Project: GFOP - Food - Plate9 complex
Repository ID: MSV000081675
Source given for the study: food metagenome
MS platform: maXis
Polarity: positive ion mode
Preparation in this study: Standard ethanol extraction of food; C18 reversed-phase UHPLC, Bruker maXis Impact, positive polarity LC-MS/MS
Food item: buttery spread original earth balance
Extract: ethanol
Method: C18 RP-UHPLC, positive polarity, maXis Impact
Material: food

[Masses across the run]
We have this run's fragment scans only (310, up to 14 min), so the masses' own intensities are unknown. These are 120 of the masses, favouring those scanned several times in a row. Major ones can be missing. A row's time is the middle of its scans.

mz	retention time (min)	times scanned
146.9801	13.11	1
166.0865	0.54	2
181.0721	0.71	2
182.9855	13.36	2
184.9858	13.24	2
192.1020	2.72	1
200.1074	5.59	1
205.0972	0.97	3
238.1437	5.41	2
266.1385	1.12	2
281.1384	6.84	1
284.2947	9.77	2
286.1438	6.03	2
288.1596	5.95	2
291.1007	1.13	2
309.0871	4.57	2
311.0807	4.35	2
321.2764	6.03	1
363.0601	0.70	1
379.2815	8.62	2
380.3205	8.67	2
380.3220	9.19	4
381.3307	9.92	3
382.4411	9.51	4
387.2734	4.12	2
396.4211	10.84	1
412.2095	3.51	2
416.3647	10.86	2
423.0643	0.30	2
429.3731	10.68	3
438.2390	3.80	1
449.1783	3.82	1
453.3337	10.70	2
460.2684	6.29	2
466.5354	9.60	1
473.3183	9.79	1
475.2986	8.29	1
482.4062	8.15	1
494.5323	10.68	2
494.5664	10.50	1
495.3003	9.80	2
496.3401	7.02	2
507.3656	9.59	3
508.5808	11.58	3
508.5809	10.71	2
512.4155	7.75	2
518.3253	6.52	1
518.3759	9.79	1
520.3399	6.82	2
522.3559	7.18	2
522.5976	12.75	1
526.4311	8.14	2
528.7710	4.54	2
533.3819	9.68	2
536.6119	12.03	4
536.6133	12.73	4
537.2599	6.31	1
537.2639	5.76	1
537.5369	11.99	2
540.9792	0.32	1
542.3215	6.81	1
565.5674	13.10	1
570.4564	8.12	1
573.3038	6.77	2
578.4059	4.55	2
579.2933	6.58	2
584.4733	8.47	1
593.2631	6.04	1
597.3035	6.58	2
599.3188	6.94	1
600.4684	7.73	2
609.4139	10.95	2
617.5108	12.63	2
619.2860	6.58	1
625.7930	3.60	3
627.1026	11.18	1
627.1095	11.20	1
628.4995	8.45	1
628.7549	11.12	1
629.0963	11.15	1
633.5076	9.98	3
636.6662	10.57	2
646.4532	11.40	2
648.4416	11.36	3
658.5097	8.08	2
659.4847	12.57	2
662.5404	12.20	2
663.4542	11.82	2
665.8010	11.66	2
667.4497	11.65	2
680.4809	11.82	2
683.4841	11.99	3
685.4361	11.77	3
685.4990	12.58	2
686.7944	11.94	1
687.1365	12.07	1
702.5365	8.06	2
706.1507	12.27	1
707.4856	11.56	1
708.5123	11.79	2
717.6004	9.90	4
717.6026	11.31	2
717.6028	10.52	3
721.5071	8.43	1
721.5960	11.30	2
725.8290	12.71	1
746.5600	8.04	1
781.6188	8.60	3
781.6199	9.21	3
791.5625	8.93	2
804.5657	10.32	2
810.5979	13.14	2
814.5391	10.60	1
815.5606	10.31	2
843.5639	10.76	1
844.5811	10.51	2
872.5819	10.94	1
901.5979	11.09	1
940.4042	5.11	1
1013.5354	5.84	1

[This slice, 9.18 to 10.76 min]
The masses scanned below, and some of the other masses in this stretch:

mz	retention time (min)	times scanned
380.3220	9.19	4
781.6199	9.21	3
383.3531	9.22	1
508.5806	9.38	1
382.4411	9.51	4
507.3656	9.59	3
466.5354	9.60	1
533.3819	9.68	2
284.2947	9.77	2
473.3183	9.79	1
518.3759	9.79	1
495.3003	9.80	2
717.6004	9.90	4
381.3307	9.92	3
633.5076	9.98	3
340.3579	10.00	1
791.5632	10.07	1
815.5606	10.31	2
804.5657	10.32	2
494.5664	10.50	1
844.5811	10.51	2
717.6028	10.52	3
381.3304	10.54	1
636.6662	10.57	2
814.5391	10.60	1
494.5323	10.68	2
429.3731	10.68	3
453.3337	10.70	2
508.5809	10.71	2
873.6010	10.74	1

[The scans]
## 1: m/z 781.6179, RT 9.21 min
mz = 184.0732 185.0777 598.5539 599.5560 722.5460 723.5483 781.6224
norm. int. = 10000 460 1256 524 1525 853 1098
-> Composition C43H87N2NaO6P+; not identified further.
Assigned peaks: 781.6224 C43H87N2NaO6P+ (precursor); 722.5460 C40H78NNaO6P+ loss of C3H9N

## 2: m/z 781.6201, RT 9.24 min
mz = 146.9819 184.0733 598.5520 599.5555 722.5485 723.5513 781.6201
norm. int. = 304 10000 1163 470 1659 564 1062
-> Composition C43H87N2NaO6P+; not identified further. Class: Sphingolipids.
Assigned peaks: 781.6201 C43H87N2NaO6P+ (precursor); 722.5485 C40H78NNaO6P+ loss of C3H9N; 598.5520 C38H73NNaO2+ loss of C5H14NO4P

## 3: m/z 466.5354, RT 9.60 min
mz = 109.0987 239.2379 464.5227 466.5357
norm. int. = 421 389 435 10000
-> Tentative composition C32H68N+.

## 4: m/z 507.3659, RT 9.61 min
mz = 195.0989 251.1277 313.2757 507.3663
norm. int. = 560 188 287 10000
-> Tentative composition C28H52NaO6+.
Assigned peaks: 507.3663 C28H52NaO6+ (precursor); 251.1277 C14H19O4+; 195.0989 C9H16NaO3+

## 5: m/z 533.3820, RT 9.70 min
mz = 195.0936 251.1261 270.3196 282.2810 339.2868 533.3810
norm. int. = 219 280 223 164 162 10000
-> Tentative composition C30H54NaO6+.

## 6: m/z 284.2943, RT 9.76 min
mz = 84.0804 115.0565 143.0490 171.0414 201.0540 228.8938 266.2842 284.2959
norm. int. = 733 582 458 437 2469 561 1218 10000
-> Ion C18H38NO+, likely [M+H]+ of C18H37NO; structure open.

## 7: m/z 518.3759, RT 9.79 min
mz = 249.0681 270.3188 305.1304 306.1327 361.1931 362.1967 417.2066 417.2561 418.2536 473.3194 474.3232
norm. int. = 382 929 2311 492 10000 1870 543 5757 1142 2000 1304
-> Mass differences fit C2H7N to 473.3194. Ranked ion formulas (unconfirmed): C31H53NO3P+ 0.11. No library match.

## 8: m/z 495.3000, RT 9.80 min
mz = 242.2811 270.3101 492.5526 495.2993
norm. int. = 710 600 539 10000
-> Composition C29H45NaO3P+; not identified further. Another ion of the same compound would help confirm this.

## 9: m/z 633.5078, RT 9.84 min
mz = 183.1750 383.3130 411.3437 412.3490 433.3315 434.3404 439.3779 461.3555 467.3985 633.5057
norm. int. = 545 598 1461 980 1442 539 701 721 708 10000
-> Ion C37H70NaO6+, likely [M+Na]+ of C37H70O6; structure open.

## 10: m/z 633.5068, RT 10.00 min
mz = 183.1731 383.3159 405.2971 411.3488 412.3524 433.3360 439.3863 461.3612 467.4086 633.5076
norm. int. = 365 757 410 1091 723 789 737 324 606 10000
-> Tentative composition C37H70NaO6+.
Assigned peaks: 633.5076 C37H70NaO6+ (precursor); 461.3612 C27H50NaO4+ loss of C10H20O2; 411.3488 C25H47O4+; 405.2971 C23H42NaO4+; 383.3159 C23H43O4+

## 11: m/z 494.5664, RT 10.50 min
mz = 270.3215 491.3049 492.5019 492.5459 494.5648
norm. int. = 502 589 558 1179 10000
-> Tentative composition C34H72N+.

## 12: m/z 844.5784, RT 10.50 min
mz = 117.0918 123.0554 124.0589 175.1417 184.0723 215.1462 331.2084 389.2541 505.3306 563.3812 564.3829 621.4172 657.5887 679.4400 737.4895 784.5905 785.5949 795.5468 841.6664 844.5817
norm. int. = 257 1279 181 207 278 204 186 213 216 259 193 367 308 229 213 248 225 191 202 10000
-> Small ions: 123.0554 C6H7N2O+, 117.0918 C6H13O2+. No confident formula. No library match.

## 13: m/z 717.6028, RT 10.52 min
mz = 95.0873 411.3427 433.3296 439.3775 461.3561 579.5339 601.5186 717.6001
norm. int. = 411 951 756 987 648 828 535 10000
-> Ion C43H82NaO6+, likely [M+Na]+ of C43H82O6; structure open. Class: Glycerolipids.
Assigned peaks: 717.6001 C43H82NaO6+ (precursor); 601.5186 C37H70NaO4+ loss of C6H12O2; 433.3296 C25H46NaO4+

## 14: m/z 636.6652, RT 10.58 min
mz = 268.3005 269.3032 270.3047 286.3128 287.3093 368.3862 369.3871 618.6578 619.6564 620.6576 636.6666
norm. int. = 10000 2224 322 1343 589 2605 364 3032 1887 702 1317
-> Ranked ion formulas (unconfirmed): C42H86NO2+ 0.92. If right, neutral C42H85NO2, [M+H]+. If C42H86NO2+: assigned ions: 618.6578 C42H84NO+, 268.3005 C18H38N+. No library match.

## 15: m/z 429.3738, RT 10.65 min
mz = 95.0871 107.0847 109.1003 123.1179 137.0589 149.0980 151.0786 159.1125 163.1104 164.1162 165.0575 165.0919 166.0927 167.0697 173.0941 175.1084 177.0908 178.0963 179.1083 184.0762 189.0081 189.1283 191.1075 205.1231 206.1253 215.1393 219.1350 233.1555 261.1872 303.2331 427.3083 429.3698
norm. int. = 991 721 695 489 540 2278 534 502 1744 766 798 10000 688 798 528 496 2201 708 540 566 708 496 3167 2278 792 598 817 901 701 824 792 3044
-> Composition C29H49O2+; not identified further. Class: Prenol lipids. This scan alone may not settle the call.
Assigned peaks: 429.3698 C29H49O2+ (precursor); 303.2331 C20H31O2+ loss of C9H18; 205.1231 C13H17O2+; 191.1075 C12H15O2+; 189.1283 C13H17O+; 177.0908 C11H13O2+; 165.0919 C10H13O2+; 137.0589 C8H9O2+; 123.1179 C9H15+; 109.1003 C8H13+; 107.0847 C8H11+

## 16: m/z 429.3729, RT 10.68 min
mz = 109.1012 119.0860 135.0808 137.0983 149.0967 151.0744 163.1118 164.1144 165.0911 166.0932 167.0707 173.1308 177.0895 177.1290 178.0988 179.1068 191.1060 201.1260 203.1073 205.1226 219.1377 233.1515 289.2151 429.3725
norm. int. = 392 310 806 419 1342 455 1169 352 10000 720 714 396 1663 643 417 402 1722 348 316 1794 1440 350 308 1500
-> Tentative composition C29H49O2+.
Assigned peaks: 429.3725 C29H49O2+ (precursor); 219.1377 C14H19O2+; 205.1226 C13H17O2+; 191.1060 C12H15O2+; 179.1068 C11H15O2+; 165.0911 C10H13O2+; 163.1118 C11H15O+; 149.0967 C10H13O+; 135.0808 C9H11O+

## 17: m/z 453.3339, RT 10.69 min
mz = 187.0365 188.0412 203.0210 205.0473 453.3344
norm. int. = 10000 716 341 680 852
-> Tentative composition C28H46NaO3+.
Assigned peaks: 453.3344 C28H46NaO3+ (precursor); 187.0365 C9H8NaO3+
Structure candidates for C28H46O3 [M+Na]+, most likely first: Cc1c(O)cc2c(c1C=O)OC(C)(CCCC(C)CCCC(C)CCCC(C)C)CC2, p=0.11; Cc1cc(O)c(C=O)c2c1OC(C)(CCCC(C)CCCC(C)CCCC(C)C)CC2, p=0.10; CC(=O)c1c(O)ccc2c1OC(C)(CCCC(C)CCCC(C)CCCC(C)C)CC2, p=0.06; CC(=O)c1cc2c(cc1O)OC(C)(CCCC(C)CCCC(C)CCCC(C)C)CC2, p=0.04; other, p=0.69

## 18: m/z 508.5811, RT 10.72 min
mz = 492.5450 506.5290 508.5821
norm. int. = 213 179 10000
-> Composition C35H74N+; not identified further. This scan alone may not settle the call.

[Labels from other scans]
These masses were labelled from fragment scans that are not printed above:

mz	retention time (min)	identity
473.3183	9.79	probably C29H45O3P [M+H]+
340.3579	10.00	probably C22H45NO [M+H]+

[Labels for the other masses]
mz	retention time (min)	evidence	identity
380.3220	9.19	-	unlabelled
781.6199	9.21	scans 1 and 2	C43H87N2NaO6P+
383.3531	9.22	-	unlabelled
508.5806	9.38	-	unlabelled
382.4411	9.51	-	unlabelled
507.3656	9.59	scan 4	tentatively C28H52NaO6+
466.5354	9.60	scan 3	tentatively C32H68N+
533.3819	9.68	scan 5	tentatively C30H54NaO6+
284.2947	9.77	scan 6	probably C18H37NO [M+H]+
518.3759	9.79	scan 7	unlabelled
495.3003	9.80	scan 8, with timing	probably [M+Na]+ of the molecule that gives 473.3183 (C29H45O3P)
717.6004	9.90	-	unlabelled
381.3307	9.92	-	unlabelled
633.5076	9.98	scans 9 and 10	probably C37H70O6 [M+Na]+
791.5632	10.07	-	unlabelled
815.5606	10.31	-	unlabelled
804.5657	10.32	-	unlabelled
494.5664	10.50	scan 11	tentatively C34H72N+
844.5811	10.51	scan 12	unlabelled
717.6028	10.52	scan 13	probably C43H82O6 [M+Na]+
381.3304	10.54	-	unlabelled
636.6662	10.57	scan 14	unlabelled
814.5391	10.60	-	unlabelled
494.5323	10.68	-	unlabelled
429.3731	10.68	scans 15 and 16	probably C29H49O2+
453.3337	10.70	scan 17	tentatively C28H46NaO3+
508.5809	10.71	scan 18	probably C35H74N+
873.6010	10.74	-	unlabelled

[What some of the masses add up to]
- At 9.79 min, 2 masses probably come from one molecule, C29H45O3P: 473.3183 [M+H]+ and 495.3003 [M+Na]+.